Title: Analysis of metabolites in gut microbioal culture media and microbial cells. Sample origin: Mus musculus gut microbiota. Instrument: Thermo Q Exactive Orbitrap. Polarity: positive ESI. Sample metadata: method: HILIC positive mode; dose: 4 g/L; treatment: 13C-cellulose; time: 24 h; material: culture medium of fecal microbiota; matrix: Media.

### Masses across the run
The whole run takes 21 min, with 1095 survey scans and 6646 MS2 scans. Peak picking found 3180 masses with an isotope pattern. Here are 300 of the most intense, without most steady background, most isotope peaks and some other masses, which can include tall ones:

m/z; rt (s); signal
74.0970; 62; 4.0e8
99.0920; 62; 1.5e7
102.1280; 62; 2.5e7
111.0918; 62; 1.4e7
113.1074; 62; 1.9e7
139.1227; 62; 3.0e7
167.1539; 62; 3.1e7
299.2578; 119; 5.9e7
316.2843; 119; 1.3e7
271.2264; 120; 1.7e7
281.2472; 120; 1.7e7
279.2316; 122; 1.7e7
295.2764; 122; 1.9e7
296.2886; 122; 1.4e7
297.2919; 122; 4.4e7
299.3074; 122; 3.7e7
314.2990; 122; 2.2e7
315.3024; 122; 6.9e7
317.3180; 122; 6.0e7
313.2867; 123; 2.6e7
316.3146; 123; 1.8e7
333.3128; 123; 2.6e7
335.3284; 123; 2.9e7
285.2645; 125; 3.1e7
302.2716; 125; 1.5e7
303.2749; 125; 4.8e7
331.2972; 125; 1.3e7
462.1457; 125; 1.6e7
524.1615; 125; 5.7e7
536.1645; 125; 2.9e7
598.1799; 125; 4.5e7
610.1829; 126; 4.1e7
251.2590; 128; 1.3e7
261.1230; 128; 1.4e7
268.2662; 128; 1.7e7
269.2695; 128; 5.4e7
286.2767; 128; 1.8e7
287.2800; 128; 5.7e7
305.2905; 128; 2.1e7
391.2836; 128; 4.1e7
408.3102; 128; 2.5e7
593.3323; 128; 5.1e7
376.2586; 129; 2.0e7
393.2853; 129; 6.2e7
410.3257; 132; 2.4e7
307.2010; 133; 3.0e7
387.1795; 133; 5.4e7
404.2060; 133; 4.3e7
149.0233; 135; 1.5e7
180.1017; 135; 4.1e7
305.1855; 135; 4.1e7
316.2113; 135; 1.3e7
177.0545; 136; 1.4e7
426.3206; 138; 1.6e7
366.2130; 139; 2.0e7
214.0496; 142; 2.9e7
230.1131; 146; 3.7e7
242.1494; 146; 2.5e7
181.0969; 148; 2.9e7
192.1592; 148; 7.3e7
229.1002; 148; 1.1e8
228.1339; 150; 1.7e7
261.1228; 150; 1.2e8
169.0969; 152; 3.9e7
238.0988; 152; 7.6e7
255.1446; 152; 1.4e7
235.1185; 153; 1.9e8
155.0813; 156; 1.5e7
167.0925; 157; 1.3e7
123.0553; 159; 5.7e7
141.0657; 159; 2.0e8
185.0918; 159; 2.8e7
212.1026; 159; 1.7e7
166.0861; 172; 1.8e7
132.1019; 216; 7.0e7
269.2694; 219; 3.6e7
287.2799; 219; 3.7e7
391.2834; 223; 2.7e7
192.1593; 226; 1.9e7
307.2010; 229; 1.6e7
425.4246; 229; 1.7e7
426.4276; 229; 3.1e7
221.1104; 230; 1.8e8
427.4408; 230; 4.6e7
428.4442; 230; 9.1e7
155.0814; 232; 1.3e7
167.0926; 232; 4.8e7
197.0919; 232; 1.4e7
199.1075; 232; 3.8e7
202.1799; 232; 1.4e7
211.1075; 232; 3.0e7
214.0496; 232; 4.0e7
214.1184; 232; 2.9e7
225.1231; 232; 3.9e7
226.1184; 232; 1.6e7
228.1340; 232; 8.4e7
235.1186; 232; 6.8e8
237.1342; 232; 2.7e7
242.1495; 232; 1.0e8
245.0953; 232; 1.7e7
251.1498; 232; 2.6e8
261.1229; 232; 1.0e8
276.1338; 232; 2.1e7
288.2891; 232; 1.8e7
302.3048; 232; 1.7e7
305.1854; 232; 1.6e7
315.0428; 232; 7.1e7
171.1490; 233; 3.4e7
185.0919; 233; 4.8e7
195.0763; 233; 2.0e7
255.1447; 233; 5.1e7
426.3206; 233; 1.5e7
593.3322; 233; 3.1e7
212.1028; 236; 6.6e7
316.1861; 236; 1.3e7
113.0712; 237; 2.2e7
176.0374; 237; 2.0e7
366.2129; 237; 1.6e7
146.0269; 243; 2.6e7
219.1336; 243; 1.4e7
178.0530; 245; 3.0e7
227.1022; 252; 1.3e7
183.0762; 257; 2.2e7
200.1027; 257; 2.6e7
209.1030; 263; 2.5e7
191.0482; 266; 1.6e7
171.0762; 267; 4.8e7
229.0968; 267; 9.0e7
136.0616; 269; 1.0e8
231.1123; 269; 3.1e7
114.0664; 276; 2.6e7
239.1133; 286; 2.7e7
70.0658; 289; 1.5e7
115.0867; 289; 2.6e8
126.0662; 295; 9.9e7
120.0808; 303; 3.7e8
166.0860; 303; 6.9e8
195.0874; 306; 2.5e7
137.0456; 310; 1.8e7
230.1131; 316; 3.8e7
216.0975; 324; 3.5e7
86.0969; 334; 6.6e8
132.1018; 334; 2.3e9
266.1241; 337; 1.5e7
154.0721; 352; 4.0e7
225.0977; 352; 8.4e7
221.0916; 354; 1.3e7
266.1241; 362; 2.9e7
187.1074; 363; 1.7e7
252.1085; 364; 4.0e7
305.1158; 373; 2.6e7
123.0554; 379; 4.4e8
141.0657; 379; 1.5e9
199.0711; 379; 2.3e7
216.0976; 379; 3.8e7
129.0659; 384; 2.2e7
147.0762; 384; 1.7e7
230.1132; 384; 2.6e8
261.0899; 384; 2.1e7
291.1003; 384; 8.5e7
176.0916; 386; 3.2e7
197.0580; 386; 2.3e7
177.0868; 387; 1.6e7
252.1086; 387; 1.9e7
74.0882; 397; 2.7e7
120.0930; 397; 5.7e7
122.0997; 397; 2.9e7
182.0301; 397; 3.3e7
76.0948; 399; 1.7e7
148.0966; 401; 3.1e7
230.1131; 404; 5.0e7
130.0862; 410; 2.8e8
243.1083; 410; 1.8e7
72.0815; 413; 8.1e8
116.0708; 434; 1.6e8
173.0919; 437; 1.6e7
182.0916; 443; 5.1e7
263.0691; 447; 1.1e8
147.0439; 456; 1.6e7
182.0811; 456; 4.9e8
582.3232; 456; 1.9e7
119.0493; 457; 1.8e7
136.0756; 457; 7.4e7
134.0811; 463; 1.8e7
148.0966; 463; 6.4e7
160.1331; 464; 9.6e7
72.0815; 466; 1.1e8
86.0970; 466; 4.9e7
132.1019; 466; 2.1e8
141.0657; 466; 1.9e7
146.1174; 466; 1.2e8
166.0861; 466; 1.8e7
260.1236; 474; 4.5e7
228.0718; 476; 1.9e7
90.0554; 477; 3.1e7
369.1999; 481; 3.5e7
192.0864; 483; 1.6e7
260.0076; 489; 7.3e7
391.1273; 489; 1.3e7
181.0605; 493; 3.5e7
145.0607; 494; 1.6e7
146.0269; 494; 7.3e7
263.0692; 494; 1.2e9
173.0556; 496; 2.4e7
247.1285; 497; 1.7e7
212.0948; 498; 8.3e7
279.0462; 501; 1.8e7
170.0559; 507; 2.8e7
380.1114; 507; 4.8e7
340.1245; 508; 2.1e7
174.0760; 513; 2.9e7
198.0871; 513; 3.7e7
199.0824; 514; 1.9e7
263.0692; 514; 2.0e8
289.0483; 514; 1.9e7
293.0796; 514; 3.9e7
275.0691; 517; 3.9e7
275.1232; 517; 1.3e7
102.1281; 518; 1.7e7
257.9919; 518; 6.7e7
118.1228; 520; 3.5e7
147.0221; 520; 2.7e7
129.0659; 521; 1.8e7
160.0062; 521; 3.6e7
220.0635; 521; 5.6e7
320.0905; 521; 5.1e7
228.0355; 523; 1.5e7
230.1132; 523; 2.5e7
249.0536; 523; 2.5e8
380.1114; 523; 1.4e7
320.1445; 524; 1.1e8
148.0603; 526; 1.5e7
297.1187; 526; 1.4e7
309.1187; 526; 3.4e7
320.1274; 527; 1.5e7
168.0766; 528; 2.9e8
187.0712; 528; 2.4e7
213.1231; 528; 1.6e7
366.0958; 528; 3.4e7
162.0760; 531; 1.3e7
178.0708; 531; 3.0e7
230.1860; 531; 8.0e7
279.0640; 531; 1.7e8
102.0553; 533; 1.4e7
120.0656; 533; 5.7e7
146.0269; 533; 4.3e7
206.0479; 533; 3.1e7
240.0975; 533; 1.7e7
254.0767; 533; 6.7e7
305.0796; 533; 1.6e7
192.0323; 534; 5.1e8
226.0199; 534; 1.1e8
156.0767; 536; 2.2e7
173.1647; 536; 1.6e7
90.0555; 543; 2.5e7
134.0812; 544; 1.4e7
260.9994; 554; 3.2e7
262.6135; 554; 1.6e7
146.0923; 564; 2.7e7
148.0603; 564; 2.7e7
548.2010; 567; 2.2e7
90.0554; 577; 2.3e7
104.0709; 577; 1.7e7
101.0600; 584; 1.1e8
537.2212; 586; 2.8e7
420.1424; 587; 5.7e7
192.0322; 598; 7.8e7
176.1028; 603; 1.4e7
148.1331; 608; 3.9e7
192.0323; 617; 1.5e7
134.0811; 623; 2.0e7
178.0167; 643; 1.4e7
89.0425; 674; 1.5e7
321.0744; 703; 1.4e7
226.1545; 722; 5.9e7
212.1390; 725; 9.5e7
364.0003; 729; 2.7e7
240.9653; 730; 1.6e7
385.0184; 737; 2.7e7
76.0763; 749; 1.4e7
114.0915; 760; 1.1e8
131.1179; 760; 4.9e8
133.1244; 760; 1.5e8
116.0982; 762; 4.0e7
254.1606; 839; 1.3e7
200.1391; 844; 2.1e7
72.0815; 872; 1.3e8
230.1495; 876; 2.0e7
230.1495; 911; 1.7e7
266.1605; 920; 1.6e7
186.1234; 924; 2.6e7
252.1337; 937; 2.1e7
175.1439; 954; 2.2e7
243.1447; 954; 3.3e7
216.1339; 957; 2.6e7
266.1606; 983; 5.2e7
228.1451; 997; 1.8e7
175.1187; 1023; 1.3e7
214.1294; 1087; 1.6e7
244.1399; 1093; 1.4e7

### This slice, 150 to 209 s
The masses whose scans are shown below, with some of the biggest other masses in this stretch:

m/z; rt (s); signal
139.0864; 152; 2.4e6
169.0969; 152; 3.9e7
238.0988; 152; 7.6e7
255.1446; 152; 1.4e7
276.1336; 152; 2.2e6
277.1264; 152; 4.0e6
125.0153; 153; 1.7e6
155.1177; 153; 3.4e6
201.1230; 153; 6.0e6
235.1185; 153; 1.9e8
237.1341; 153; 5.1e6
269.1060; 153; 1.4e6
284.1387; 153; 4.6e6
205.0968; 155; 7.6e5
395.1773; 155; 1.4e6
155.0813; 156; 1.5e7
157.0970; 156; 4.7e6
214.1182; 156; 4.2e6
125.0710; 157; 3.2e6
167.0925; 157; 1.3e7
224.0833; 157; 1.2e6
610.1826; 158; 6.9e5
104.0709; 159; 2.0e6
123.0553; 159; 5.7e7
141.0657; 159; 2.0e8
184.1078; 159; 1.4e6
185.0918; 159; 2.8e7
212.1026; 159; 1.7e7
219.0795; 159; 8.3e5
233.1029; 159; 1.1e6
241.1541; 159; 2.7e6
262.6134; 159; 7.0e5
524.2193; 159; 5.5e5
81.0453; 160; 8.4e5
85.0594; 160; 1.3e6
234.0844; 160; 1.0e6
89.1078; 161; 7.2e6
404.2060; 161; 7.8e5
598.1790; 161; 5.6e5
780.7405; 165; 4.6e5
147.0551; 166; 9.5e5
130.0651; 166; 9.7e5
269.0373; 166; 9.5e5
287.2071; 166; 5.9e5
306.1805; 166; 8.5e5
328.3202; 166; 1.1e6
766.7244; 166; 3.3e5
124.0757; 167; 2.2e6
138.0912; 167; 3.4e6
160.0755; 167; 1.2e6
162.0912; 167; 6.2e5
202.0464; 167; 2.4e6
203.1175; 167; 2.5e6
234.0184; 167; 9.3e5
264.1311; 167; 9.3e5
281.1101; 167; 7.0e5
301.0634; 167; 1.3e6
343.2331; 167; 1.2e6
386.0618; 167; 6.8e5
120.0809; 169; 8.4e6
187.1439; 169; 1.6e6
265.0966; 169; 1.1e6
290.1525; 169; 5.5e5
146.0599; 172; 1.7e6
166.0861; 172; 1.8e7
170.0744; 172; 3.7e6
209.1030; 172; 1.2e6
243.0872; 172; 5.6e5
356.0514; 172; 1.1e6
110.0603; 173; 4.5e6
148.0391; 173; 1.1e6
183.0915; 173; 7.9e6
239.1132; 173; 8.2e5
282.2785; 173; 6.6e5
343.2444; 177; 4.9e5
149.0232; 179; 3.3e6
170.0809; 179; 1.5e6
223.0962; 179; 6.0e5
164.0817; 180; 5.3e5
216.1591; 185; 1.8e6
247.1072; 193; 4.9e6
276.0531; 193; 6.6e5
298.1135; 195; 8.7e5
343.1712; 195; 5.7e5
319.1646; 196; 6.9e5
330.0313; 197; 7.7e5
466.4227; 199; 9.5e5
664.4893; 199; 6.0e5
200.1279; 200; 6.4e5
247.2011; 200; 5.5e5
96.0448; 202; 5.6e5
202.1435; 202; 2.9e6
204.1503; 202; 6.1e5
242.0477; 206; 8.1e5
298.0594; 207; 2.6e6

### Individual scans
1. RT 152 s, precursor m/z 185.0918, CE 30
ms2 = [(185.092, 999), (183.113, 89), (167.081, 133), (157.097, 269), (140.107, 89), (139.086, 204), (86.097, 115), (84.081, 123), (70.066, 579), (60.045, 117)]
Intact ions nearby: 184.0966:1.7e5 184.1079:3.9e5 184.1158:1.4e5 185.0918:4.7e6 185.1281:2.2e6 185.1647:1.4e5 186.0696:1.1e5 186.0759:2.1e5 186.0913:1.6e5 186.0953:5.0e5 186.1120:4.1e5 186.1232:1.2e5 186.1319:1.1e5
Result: C8H13N2O3+; most likely C8H12N2O3 as [M+H]+. No structure assigned.
Peaks: m/z 185.092 C8H13N2O3+ precursor; m/z 167.081 C8H11N2O2+ (loss of H2O); m/z 157.097 C7H13N2O2+ (loss of CO); m/z 139.086 C7H11N2O+ (loss of CH2O2); m/z 86.097 C5H12N+ (loss of C3HNO3); m/z 84.081 C5H10N+; m/z 70.066 C4H8N+; m/z 60.045 C2H6NO+

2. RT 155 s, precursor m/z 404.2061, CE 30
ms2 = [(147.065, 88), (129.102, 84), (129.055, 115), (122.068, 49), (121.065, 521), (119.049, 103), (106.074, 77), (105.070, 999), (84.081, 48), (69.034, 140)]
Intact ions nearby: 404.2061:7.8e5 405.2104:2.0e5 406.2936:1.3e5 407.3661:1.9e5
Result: C22H30NO6+; most likely C22H26O6 as [M+NH4]+. No structure assigned.
Peaks: m/z 147.065 C6H11O4+; m/z 129.055 C6H9O3+; m/z 121.065 C8H9O+; m/z 119.049 C8H7O+; m/z 105.070 C8H9+; m/z 69.034 C4H5O+
Ranked candidates for C22H26O6 [M+NH4]+: Cc1ccc(C2OC3COC(c4ccc(C)cc4)OC3C(C(O)CO)O2)cc1 (47%); Cc1ccc(C2OCC(C(O)C(O)C3COC(c4ccc(C)cc4)O3)O2)cc1 (9%); Cc1ccccc1C1OC2COC(c3ccccc3C)OC2C(C(O)CO)O1 (4%); Cc1ccc(C2OCC(C3OC(c4ccc(C)cc4)OC3C(O)CO)O2)cc1 (3%); not listed (37%)

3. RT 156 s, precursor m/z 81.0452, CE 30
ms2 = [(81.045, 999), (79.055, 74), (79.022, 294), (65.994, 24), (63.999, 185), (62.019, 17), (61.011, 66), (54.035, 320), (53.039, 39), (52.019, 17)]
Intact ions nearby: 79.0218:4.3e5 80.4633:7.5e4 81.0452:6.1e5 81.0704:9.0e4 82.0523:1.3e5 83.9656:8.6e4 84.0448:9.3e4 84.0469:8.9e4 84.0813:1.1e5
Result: Ion formula C4H5N2+; adduct and structure open. This scan alone may not settle the call.

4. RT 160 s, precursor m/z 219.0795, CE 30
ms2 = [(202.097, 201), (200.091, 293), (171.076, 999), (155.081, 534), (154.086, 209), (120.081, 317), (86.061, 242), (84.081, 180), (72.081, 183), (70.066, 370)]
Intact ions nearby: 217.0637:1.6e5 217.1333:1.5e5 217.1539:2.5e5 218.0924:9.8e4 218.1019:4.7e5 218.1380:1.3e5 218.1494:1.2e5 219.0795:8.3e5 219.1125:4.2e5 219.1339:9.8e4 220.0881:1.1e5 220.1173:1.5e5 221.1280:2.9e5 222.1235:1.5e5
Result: C8H15N2O3S+; most likely C8H14N2O3S as [M+H]+. No structure assigned.
Peaks: m/z 171.076 C7H11N2O3+ (loss of CH4S); m/z 155.081 C7H11N2O2+ (loss of CH4OS); m/z 154.086 C8H12NO2+ (loss of H3NOS); m/z 120.081 C8H10N+; m/z 86.061 C4H8NO+; m/z 84.081 C5H10N+; m/z 72.081 C4H10N+; m/z 70.066 C4H8N+
Ranked candidates for C8H14N2O3S [M+H]+: CSCCC1NC(=O)C(CO)NC1=O (12%); not listed (88%)

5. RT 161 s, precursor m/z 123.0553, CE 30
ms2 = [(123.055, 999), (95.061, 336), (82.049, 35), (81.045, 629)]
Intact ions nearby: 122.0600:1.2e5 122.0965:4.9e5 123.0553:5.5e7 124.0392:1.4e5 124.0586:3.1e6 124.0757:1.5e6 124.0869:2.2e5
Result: C6H7N2O+; most likely C6H6N2O as [M+H]+. No structure assigned.
Peaks: m/z 123.055 C6H7N2O+ precursor; m/z 95.061 C5H7N2+ (loss of CO); m/z 81.045 C4H5N2+ (loss of C2H2O)

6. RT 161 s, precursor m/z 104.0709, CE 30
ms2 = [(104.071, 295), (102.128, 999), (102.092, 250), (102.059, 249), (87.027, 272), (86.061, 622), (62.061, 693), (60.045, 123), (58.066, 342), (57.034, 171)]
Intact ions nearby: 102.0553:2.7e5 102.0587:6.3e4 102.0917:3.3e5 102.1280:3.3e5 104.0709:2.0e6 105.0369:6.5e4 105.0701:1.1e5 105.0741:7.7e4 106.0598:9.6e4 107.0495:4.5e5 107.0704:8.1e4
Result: Best ion formula, uncertain: C4H10NO2+. This scan alone may not settle the call.
Peaks: m/z 104.071 C4H10NO2+ precursor; m/z 86.061 C4H8NO+ (loss of H2O); m/z 62.061 C2H8NO+ (loss of C2H2O); m/z 60.045 C2H6NO+ (loss of C2H4O); m/z 58.066 C3H8N+ (loss of CH2O2); m/z 57.034 C3H5O+ (loss of CH5NO)

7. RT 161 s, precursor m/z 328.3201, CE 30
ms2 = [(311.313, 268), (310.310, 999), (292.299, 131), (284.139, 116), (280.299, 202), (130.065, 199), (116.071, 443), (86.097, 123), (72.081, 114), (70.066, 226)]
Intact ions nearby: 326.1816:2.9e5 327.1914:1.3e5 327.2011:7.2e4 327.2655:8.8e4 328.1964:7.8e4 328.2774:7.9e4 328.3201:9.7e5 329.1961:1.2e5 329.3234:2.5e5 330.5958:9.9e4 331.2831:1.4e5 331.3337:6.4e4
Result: C20H42NO2+; most likely C20H41NO2 as [M+H]+. No structure assigned.
Peaks: m/z 310.310 C20H40NO+ (loss of H2O); m/z 292.299 C20H38N+ (loss of 2 H2O); m/z 280.299 C19H38N+ (loss of CH4O2); m/z 116.071 C5H10NO2+; m/z 86.097 C5H12N+; m/z 72.081 C4H10N+; m/z 70.066 C4H8N+

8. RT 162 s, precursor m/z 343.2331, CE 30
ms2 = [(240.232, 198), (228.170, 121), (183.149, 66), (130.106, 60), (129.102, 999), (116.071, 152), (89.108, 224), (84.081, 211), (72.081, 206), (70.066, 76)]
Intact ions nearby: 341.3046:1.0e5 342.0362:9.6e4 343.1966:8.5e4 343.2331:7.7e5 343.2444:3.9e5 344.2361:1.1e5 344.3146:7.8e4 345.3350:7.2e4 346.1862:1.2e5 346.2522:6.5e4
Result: [M+H]+ of C16H30N4O4; a weak lead is Lys-Val-Pro, CC(C)C(NC(=O)C(N)CCCCN)C(=O)N1CCCC1C(=O)O or something close to it.
Peaks: m/z 240.232 C15H30NO+; m/z 228.170 C11H22N3O2+; m/z 183.149 C10H19N2O+; m/z 129.102 C6H13N2O+; m/z 116.071 C5H10NO2+; m/z 89.108 C4H13N2+; m/z 84.081 C5H10N+; m/z 72.081 C4H10N+; m/z 70.066 C4H8N+
Ranked candidates for C16H30N4O4 [M+H]+: Lys-Val-Pro, CC(C)C(NC(=O)C(N)CCCCN)C(=O)N1CCCC1C(=O)O (36%); not listed (64%)

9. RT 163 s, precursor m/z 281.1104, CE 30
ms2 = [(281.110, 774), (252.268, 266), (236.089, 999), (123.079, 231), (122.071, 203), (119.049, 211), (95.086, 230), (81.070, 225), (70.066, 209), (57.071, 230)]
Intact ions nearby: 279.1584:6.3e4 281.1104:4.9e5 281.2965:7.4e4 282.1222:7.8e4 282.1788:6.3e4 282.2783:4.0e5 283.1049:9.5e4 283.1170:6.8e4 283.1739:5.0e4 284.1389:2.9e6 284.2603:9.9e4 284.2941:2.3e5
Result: C11H18N2NaO5+; most likely C11H18N2O5 as [M+Na]+. No structure assigned. Class: Carboxylic acids and derivatives. This ion alone may not settle the call.
Peaks: m/z 281.110 C11H18N2NaO5+ precursor; m/z 236.089 C10H15NNaO4+ (loss of CH3NO); m/z 123.079 C6H12NaO+; m/z 119.049 C8H7O+; m/z 95.086 C7H11+; m/z 81.070 C6H9+; m/z 70.066 C4H8N+; m/z 57.071 C4H9+

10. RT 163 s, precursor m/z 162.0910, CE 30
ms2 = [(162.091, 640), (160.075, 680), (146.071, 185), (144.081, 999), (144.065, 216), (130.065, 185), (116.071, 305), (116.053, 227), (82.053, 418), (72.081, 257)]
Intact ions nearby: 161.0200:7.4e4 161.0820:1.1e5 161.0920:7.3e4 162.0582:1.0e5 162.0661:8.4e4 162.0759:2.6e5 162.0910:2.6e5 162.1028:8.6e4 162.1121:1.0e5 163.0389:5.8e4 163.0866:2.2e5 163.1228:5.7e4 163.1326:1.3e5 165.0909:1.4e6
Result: C10H12NO+; most likely C10H11NO as [M+H]+. No structure assigned. The spectrum may be mixed.

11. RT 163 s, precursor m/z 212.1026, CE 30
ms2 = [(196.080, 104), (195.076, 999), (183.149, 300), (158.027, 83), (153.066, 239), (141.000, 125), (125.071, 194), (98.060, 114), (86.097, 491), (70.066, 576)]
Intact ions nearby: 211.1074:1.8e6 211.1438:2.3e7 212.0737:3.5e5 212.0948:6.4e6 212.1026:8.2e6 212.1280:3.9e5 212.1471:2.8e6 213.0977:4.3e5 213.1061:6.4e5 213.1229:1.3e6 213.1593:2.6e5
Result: Precursor loses NH3 to 195.076. Tentative formulas, best first: C9H14N3O3+ 0.97. Top candidate: [M+H]+ of C9H13N3O3. Assuming C9H14N3O3+: assigned ions: 195.076 C9H11N2O3+, 153.066 C7H9N2O2+, 125.071 C6H9N2O+, 98.060 C5H8NO+, 86.097 C5H12N+, 70.066 C4H8N+. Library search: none. The spectrum may be mixed.

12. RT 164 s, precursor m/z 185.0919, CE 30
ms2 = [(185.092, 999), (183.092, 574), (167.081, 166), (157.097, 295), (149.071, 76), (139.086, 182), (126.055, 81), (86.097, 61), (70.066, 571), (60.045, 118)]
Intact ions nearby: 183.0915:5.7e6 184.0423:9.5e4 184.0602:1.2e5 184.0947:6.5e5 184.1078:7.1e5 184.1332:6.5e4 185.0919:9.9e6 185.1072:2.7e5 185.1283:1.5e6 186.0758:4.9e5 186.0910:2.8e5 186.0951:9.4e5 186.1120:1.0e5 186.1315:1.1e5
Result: C8H13N2O3+; most likely C8H12N2O3 as [M+H]+. No structure assigned.
Peaks: m/z 185.092 C8H13N2O3+ precursor; m/z 167.081 C8H11N2O2+ (loss of H2O); m/z 157.097 C7H13N2O2+ (loss of CO); m/z 149.071 C8H9N2O+ (loss of 2 H2O); m/z 139.086 C7H11N2O+ (loss of CH2O2); m/z 126.055 C6H8NO2+ (loss of C2H5NO); m/z 86.097 C5H12N+ (loss of C3HNO3); m/z 70.066 C4H8N+; m/z 60.045 C2H6NO+
Ranked candidates for C8H12N2O3 [M+H]+: O=C1NC(CO)C(=O)N2CCCC12 (32%); O=C1C(CO)NC(=O)N2CCCC12 (7%); not listed (61%)

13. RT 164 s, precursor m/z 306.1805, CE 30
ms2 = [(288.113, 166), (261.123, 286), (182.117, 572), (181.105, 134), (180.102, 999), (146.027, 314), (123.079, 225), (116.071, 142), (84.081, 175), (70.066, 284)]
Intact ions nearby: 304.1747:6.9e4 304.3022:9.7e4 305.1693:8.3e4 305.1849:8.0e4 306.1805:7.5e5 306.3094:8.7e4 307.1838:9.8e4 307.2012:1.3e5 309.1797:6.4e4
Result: Precursor loses C2H7N to 261.123. Fragments with one fitting formula: 116.071 C5H10NO2+, 84.081 C5H10N+, 70.066 C4H8N+. Commonly read as 84.081 (lysine or pipecolate immonium), 70.066 (proline immonium), though other structures fit. No formula scored well. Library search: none.

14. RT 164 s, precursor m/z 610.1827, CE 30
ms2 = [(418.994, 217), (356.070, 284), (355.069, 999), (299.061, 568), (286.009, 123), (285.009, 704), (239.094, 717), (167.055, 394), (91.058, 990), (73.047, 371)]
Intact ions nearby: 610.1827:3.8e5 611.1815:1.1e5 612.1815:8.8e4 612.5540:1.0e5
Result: Likely siloxane background ion.

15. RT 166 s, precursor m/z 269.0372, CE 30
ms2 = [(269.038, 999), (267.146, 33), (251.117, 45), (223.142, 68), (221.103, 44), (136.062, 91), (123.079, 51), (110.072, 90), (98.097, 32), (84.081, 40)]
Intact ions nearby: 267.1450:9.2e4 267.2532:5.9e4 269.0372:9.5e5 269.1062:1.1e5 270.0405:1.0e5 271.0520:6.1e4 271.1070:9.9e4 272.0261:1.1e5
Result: No formula scored well. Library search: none.

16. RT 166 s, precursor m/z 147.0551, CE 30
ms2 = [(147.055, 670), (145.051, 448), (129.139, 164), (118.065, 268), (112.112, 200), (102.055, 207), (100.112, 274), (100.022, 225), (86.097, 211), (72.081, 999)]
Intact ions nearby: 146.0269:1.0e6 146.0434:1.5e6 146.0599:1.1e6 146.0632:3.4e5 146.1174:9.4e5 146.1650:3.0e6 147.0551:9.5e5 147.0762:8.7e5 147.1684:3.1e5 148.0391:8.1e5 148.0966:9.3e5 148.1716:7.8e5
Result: Fragments with one fitting formula: 72.081 C4H10N+. No formula scored well. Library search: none. The spectrum may be mixed.

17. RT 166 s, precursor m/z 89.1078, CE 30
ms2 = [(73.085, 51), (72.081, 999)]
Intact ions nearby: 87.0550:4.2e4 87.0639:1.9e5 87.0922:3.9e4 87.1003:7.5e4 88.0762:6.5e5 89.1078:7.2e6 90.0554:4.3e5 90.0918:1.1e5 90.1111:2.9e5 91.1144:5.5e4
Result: C4H13N2+; most likely C4H12N2 as [M+H]+. No structure assigned. Class: Organonitrogen compounds.
Peaks: m/z 72.081 C4H10N+ (loss of NH3)
Ranked candidates for C4H12N2 [M+H]+: Putrescine, NCCCCN (11%); 1,1-Dimethylethylenediamine, CN(C)CCN (5%); N-Ethylethylenediamine, CCNCCN (3%); not listed (81%)

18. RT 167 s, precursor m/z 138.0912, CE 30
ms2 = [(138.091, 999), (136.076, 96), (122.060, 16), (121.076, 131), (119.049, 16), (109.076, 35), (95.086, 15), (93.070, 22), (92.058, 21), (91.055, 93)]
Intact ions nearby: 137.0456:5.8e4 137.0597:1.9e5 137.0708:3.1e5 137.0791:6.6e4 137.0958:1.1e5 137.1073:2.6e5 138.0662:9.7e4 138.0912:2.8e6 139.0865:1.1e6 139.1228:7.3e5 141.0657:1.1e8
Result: C8H12NO+; most likely C8H11NO as [M+H]+. No structure assigned.

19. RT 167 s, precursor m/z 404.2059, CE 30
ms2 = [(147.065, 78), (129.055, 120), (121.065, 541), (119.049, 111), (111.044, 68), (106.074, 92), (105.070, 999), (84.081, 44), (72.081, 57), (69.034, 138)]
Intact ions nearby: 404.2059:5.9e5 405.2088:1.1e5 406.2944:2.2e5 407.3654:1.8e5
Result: C22H30NO6+; most likely C22H26O6 as [M+NH4]+. No structure assigned.
Peaks: m/z 147.065 C6H11O4+; m/z 129.055 C6H9O3+; m/z 121.065 C8H9O+; m/z 119.049 C8H7O+; m/z 111.044 C6H7O2+; m/z 105.070 C8H9+; m/z 69.034 C4H5O+
Ranked candidates for C22H26O6 [M+NH4]+: Cc1ccc(C2OC3COC(c4ccc(C)cc4)OC3C(C(O)CO)O2)cc1 (47%); Cc1ccc(C2OCC(C(O)C(O)C3COC(c4ccc(C)cc4)O3)O2)cc1 (9%); Cc1ccccc1C1OC2COC(c3ccccc3C)OC2C(C(O)CO)O1 (4%); Cc1ccc(C2OCC(C3OC(c4ccc(C)cc4)OC3C(O)CO)O2)cc1 (3%); not listed (37%)

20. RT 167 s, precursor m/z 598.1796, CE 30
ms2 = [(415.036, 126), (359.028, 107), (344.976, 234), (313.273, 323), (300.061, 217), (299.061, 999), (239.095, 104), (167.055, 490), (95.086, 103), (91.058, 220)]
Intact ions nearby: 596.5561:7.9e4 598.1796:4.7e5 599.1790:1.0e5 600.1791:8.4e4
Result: Likely siloxane background ion.

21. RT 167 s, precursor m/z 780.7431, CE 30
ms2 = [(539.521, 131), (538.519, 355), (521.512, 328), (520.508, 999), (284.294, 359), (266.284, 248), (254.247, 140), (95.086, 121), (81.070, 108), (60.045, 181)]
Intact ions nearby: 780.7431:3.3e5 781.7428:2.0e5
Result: [M+H]+ of C49H97NO5; a weak lead is CCCCCCCCCCCCCCCC(O)C(CO)NC(=O)CC(CCCCCCCCCCCCC)OC(=O)CCCCCCCCCCCCCC or something close to it. Class: Fatty Acyls.
Peaks: m/z 538.519 C34H68NO3+; m/z 520.508 C34H66NO2+; m/z 284.294 C18H38NO+; m/z 266.284 C18H36N+; m/z 254.247 C16H32NO+; m/z 95.086 C7H11+; m/z 81.070 C6H9+; m/z 60.045 C2H6NO+
Ranked candidates for C49H97NO5 [M+H]+: CCCCCCCCCCCCCCCC(O)C(CO)NC(=O)CC(CCCCCCCCCCCCC)OC(=O)CCCCCCCCCCCCCC (41%); not listed (59%)

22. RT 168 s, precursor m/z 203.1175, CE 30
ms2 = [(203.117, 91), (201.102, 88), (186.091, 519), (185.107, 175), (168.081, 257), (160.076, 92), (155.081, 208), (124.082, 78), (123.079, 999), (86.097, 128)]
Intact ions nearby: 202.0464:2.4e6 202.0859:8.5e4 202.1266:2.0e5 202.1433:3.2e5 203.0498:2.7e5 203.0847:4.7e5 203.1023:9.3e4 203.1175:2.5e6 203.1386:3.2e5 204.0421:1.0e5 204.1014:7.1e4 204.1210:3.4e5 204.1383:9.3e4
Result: Ion formula C12H15N2O+; adduct and structure open. This ion alone may not settle the call.

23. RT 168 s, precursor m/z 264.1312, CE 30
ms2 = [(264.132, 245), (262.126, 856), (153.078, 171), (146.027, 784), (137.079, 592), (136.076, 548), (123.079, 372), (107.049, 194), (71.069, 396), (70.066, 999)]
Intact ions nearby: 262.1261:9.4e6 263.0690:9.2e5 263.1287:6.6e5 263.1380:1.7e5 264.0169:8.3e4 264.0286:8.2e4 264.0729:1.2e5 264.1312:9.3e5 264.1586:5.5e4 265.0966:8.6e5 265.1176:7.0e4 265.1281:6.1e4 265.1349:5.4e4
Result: C11H19N3NaO3+; most likely C11H19N3O3 as [M+Na]+. No structure assigned. Class: Carboxylic acids and derivatives. This ion alone may not settle the call.
Peaks: m/z 264.132 C11H19N3NaO3+ precursor; m/z 153.078 C8H11NO2+•; m/z 136.076 C8H10NO+; m/z 107.049 C7H7O+; m/z 70.066 C4H8N+

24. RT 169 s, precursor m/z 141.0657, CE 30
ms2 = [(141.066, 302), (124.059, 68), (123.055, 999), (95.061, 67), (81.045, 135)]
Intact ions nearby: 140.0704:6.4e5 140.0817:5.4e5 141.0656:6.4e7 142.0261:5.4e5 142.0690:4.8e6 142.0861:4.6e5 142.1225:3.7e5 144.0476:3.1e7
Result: Tentatively imidazole propionate, O=C(O)CCc1c[nH]cn1 (C6H8N2O2, [M+H]+). Class: Azoles.
Peaks: m/z 141.066 C6H9N2O2+ precursor; m/z 123.055 C6H7N2O+ (loss of H2O); m/z 95.061 C5H7N2+ (loss of CH2O2); m/z 81.045 C4H5N2+ (loss of C2H4O2)
Ranked candidates for C6H8N2O2 [M+H]+: imidazole propionate, O=C(O)CCc1c[nH]cn1 (53%); 2-(1,2-dihydropyrazin-2-yl)acetic acid, O=C(O)CC1C=NC=CN1 (5%); not listed (42%)

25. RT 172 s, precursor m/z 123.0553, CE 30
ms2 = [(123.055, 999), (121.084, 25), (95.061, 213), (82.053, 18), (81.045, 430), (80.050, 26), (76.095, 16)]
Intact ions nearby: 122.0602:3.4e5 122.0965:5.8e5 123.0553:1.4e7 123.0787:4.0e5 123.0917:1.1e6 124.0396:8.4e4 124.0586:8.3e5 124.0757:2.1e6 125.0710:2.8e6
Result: Appears at about the same time as scan 24, and together they fit one molecule, C6H8N2O2, as [M+H]+ there and [M+H-H2O]+ here. So this ion is probably C6H7N2O+.
Peaks: m/z 123.055 C6H7N2O+ precursor; m/z 95.061 C5H7N2+ (loss of CO); m/z 81.045 C4H5N2+ (loss of C2H2O); m/z 80.050 C5H6N+ (loss of HNCO)

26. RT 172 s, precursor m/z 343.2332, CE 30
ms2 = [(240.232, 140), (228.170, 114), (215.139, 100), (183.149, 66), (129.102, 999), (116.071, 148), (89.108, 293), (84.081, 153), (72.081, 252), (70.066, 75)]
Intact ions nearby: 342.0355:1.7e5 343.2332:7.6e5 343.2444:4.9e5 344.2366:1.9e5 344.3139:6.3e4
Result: [M+H]+ of C16H30N4O4; a weak lead is Lys-Val-Pro, CC(C)C(NC(=O)C(N)CCCCN)C(=O)N1CCCC1C(=O)O or something close to it. Class: Carboxylic acids and derivatives.
Peaks: m/z 240.232 C15H30NO+; m/z 228.170 C11H22N3O2+; m/z 215.139 C10H19N2O3+; m/z 183.149 C10H19N2O+; m/z 129.102 C6H13N2O+; m/z 116.071 C5H10NO2+; m/z 89.108 C4H13N2+; m/z 84.081 C5H10N+; m/z 72.081 C4H10N+; m/z 70.066 C4H8N+
Ranked candidates for C16H30N4O4 [M+H]+: Lys-Val-Pro, CC(C)C(NC(=O)C(N)CCCCN)C(=O)N1CCCC1C(=O)O (36%); not listed (64%)

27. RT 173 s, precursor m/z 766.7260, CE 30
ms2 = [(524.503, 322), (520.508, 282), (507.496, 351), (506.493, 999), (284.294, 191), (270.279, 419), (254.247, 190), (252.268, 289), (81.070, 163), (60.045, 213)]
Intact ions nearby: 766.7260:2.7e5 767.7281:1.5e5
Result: C48H96NO5+; most likely C48H95NO5 as [M+H]+. No structure assigned. Class: Fatty Acyls.
Peaks: m/z 524.503 C33H66NO3+; m/z 520.508 C34H66NO2+; m/z 506.493 C33H64NO2+; m/z 284.294 C18H38NO+; m/z 270.279 C17H36NO+; m/z 254.247 C16H32NO+; m/z 252.268 C17H34N+; m/z 81.070 C6H9+; m/z 60.045 C2H6NO+

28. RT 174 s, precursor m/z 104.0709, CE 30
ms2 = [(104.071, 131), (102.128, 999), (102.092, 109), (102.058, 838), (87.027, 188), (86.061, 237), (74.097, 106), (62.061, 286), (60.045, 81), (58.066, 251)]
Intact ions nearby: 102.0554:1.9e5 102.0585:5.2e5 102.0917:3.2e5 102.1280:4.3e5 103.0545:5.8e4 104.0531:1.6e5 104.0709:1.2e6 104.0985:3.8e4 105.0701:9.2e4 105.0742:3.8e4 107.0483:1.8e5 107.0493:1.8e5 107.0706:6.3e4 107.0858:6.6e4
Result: C4H10NO2+; most likely C4H9NO2 as [M+H]+. No structure assigned. Some main peaks are unassigned, so the spectrum may be mixed.

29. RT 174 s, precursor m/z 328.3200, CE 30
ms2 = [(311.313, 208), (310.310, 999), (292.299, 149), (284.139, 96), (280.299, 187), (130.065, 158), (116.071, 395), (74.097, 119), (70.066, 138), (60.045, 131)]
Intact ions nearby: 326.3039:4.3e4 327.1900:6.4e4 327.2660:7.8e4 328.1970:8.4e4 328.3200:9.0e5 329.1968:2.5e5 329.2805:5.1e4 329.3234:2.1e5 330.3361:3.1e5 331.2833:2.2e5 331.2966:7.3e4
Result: Best ion formula, uncertain: C20H42NO2+.
Peaks: m/z 310.310 C20H40NO+ (loss of H2O); m/z 292.299 C20H38N+ (loss of 2 H2O); m/z 280.299 C19H38N+ (loss of CH4O2); m/z 116.071 C5H10NO2+; m/z 74.097 C4H12N+; m/z 70.066 C4H8N+; m/z 60.045 C2H6NO+

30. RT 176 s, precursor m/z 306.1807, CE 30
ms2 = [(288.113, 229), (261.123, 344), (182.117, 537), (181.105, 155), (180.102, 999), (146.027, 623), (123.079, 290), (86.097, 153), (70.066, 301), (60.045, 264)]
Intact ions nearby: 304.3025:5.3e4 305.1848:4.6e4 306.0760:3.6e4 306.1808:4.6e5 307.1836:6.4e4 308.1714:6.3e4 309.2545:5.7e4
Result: Precursor loses C2H7N to 261.123. Fragments with one fitting formula: 86.097 C5H12N+, 70.066 C4H8N+, 60.045 C2H6NO+. Commonly read as 86.097 (leucine or isoleucine immonium), 70.066 (proline immonium), though other structures fit. No formula scored well. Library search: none.

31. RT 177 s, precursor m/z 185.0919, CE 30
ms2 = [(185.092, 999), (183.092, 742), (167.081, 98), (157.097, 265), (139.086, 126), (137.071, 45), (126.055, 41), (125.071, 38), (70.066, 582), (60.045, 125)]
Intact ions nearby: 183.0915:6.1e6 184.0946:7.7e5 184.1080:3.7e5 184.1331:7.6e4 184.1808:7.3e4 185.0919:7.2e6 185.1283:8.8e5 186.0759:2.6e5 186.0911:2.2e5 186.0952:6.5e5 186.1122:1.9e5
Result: C8H13N2O3+; most likely C8H12N2O3 as [M+H]+. No structure assigned.
Peaks: m/z 185.092 C8H13N2O3+ precursor; m/z 167.081 C8H11N2O2+ (loss of H2O); m/z 157.097 C7H13N2O2+ (loss of CO); m/z 139.086 C7H11N2O+ (loss of CH2O2); m/z 137.071 C7H9N2O+ (loss of CH4O2); m/z 126.055 C6H8NO2+ (loss of C2H5NO); m/z 125.071 C6H9N2O+ (loss of C2H4O2); m/z 70.066 C4H8N+; m/z 60.045 C2H6NO+
Ranked candidates for C8H12N2O3 [M+H]+: O=C1NC(CO)C(=O)N2CCCC12 (32%); O=C1C(CO)NC(=O)N2CCCC12 (7%); not listed (61%)

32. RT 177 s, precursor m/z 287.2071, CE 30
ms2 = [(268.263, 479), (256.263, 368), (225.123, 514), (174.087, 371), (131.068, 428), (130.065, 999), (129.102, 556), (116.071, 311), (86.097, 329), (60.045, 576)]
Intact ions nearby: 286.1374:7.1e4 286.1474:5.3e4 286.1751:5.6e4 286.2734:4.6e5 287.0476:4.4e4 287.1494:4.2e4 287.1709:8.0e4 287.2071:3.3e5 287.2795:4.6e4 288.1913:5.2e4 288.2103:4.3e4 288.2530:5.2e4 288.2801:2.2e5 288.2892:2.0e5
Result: Best ion formula, uncertain: C13H27N4O3+. The call may need more than this one scan.
Peaks: m/z 174.087 C6H12N3O3+; m/z 130.065 C9H8N+; m/z 129.102 C6H13N2O+; m/z 116.071 C5H10NO2+; m/z 86.097 C5H12N+; m/z 60.045 C2H6NO+

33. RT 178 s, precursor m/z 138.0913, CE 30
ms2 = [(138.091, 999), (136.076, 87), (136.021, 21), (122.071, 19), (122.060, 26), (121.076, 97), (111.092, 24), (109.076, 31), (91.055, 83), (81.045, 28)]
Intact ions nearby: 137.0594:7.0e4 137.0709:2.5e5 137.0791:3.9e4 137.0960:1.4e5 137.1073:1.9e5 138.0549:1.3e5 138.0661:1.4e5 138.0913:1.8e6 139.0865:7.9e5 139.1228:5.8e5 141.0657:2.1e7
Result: C8H12NO+; most likely C8H11NO as [M+H]+. No structure assigned.

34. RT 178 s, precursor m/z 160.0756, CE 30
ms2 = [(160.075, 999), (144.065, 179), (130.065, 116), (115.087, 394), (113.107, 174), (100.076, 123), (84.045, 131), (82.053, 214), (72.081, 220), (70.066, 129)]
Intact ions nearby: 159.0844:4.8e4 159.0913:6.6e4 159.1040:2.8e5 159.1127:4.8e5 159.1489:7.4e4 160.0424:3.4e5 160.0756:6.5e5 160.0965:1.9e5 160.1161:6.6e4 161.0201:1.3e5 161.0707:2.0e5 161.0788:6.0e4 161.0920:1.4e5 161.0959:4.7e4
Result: Best ion formula, uncertain: C10H10NO+. The call may need more than this one scan.

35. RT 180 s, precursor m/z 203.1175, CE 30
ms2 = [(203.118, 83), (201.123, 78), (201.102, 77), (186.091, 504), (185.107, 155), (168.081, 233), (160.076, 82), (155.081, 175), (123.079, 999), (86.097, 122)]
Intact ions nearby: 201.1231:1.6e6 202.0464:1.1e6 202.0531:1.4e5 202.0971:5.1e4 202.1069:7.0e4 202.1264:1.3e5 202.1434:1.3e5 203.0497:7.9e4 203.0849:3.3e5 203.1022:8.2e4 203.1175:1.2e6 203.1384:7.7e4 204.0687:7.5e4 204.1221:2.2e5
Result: Best ion formula, uncertain: C12H15N2O+. This ion alone may not settle the call.

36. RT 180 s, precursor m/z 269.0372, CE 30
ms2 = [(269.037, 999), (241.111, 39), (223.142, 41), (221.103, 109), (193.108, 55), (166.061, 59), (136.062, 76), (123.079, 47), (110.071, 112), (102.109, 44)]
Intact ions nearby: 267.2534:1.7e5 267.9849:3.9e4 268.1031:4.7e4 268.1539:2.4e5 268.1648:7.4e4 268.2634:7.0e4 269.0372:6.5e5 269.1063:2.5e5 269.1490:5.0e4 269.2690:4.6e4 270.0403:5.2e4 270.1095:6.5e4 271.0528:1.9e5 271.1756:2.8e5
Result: No formula scored well. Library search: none.

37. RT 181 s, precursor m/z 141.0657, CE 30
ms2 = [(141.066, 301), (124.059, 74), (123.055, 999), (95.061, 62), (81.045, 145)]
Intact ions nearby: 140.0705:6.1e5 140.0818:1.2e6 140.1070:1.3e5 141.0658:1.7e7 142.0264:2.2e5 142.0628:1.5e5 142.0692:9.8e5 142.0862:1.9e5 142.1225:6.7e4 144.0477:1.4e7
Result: Tentatively imidazole propionate, O=C(O)CCc1c[nH]cn1 (C6H8N2O2, [M+H]+). Class: Azoles.
Peaks: m/z 141.066 C6H9N2O2+ precursor; m/z 123.055 C6H7N2O+ (loss of H2O); m/z 95.061 C5H7N2+ (loss of CH2O2); m/z 81.045 C4H5N2+ (loss of C2H4O2)
Ranked candidates for C6H8N2O2 [M+H]+: imidazole propionate, O=C(O)CCc1c[nH]cn1 (53%); 2-(1,2-dihydropyrazin-2-yl)acetic acid, O=C(O)CC1C=NC=CN1 (5%); not listed (42%)

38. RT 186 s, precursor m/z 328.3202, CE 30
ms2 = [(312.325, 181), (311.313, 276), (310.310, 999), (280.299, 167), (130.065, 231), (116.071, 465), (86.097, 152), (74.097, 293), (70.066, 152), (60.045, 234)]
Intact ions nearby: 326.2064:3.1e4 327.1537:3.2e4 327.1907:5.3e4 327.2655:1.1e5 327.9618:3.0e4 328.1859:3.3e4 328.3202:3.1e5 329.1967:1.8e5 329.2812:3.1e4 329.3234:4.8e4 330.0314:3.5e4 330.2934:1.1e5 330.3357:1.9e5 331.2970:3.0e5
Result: C20H42NO2+; most likely C20H41NO2 as [M+H]+. No structure assigned.
Peaks: m/z 310.310 C20H40NO+ (loss of H2O); m/z 280.299 C19H38N+ (loss of CH4O2); m/z 116.071 C5H10NO2+; m/z 86.097 C5H12N+; m/z 74.097 C4H12N+; m/z 70.066 C4H8N+; m/z 60.045 C2H6NO+

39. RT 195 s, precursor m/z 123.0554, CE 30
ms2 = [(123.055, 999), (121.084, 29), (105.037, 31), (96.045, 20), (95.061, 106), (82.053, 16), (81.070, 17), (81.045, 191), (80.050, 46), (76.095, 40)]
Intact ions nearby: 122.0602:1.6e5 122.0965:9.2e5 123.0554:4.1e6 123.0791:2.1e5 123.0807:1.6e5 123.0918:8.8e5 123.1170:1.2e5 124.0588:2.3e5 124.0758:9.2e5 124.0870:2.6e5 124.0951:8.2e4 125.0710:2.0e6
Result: This mass peaks at the same time as that of scan 24, and the two masses fit one molecule, C6H8N2O2, as [M+H]+ there and [M+H-H2O]+ here. The ion is then C6H7N2O+.
Peaks: m/z 123.055 C6H7N2O+ precursor; m/z 96.045 C5H6NO+ (loss of HCN); m/z 95.061 C5H7N2+ (loss of CO); m/z 81.045 C4H5N2+ (loss of C2H2O); m/z 80.050 C5H6N+ (loss of HNCO)

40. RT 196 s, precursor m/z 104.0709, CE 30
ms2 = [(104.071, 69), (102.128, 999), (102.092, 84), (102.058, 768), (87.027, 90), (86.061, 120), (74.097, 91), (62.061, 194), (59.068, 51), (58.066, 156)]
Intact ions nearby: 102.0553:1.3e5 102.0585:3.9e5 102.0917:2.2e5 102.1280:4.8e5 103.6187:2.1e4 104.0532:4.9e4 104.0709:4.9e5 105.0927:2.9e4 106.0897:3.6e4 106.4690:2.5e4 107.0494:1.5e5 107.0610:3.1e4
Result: C4H10NO2+; most likely C4H9NO2 as [M+H]+. No structure assigned. Some main peaks are unassigned, so the spectrum may be mixed.

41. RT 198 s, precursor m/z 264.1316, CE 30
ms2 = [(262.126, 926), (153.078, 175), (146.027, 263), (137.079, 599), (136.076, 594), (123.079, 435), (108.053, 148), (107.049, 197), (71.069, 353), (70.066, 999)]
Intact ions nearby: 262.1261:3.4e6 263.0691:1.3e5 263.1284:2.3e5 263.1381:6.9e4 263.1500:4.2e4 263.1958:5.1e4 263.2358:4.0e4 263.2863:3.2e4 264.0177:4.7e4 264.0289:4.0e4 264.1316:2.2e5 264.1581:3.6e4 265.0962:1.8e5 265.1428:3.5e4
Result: [M+Na]+ of C11H19N3O3; a weak lead is CC(C)CC1NC(=O)C(CCC(N)=O)NC1=O or something close to it. Class: Carboxylic acids and derivatives. This ion alone may not settle the call.
Peaks: m/z 153.078 C8H11NO2+•; m/z 136.076 C8H10NO+; m/z 108.053 C3H7N3Na+; m/z 107.049 C7H7O+; m/z 70.066 C4H8N+

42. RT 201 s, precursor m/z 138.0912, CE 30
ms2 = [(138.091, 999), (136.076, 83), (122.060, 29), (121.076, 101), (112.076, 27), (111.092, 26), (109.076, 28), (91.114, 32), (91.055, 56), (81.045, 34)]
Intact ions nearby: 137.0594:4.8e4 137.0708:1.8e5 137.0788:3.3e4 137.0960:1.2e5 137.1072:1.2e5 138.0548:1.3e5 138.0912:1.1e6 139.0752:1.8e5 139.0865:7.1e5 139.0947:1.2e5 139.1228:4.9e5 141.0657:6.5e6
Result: C8H12NO+; most likely C8H11NO as [M+H]+. No structure assigned.

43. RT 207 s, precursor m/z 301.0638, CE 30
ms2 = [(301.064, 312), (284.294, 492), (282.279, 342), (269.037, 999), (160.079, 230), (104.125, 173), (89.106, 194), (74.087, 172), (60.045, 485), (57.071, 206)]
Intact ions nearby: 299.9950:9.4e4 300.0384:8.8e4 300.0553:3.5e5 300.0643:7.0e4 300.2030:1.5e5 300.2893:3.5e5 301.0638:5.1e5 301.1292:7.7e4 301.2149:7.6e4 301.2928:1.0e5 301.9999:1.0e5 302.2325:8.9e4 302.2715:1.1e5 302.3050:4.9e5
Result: Precursor loses CH4O to 269.037. Fragments with one fitting formula: 60.045 C2H6NO+, 57.071 C4H9+. No formula scored well. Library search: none. The spectrum may be mixed.

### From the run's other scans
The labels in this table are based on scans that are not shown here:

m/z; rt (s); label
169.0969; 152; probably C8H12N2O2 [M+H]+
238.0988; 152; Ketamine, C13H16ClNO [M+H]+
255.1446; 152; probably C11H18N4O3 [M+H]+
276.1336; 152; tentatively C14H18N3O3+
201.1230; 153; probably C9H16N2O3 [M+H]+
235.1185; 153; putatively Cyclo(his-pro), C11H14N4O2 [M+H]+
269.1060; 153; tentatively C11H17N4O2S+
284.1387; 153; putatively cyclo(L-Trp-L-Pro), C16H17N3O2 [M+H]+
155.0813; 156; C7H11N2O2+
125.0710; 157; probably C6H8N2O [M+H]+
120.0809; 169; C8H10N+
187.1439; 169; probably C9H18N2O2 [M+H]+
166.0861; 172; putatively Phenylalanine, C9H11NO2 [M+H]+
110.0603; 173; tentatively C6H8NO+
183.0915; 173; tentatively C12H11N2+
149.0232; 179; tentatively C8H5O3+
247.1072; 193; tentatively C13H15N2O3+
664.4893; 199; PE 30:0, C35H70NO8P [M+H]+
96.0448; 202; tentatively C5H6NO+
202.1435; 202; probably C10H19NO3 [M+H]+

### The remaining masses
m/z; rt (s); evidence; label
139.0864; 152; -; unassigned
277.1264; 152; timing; probably [M+Na]+ of the molecule that gives 255.1446 (C11H18N4O3)
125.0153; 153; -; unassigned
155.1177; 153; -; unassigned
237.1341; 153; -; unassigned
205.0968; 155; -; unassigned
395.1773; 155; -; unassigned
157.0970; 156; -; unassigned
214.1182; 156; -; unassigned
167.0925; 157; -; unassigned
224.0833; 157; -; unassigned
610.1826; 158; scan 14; probably a siloxane background ion
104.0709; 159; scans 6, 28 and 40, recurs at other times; probably C4H9NO2 [M+H]+ (the spectrum may be mixed) (perhaps background, or a peak's tail)
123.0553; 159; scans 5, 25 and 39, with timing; probably [M+H-H2O]+ of the molecule that gives 141.0657 (tentatively imidazole propionate)
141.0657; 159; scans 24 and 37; tentatively imidazole propionate, C6H8N2O2 [M+H]+
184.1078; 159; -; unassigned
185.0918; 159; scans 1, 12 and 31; probably C8H12N2O3 [M+H]+
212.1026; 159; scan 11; unassigned
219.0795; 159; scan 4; probably C8H14N2O3S [M+H]+
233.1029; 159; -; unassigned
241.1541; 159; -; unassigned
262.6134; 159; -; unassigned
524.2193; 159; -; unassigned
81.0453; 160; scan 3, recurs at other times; probably C4H5N2+ (perhaps background, or a peak's tail)
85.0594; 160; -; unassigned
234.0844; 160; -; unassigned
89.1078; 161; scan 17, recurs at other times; probably C4H12N2 [M+H]+ (perhaps background, or a peak's tail)
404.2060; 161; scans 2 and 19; probably C22H26O6 [M+NH4]+
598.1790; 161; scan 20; probably a siloxane background ion
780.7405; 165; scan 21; tentatively CCCCCCCCCCCCCCCC(O)C(CO)NC(=O)CC(CCCCCCCCCCCCC)OC(=O)CCCCCCCCCCCCCC or an isomer, C49H97NO5 [M+H]+
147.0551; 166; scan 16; unassigned
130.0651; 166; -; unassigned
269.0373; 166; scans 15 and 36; unassigned
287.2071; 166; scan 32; tentatively C13H27N4O3+
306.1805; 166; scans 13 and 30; unassigned
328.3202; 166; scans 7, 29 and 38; probably C20H41NO2 [M+H]+
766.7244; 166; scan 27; probably C48H95NO5 [M+H]+
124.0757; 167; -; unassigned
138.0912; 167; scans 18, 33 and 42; probably C8H11NO [M+H]+
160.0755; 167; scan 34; tentatively C10H10NO+
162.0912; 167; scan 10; probably C10H11NO [M+H]+ (the spectrum may be mixed)
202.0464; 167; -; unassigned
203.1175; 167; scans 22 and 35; probably C12H15N2O+
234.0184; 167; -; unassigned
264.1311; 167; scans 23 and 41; tentatively CC(C)CC1NC(=O)C(CCC(N)=O)NC1=O or an isomer, C11H19N3O3 [M+Na]+
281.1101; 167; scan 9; probably C11H18N2O5 [M+Na]+
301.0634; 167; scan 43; unassigned
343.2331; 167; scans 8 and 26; tentatively Lys-Val-Pro or an isomer, C16H30N4O4 [M+H]+
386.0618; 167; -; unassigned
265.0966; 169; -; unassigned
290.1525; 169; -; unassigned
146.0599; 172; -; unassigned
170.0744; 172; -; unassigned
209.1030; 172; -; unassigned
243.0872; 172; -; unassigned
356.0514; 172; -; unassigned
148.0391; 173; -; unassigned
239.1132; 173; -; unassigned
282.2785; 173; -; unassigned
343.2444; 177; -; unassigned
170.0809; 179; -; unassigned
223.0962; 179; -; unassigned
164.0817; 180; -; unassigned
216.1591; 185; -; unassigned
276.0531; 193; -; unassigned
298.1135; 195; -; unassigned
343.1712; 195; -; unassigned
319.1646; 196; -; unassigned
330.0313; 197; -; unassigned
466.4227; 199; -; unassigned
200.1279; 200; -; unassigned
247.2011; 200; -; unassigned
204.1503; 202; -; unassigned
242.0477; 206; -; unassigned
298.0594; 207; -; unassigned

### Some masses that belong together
- At 152 s, 2 masses probably come from one molecule, C11H18N4O3: 255.1446 [M+H]+ and 277.1264 [M+Na]+.
- At 159 s, 2 masses probably come from one molecule, tentatively imidazole propionate (C6H8N2O2): 141.0657 [M+H]+ and 123.0553 [M+H-H2O]+.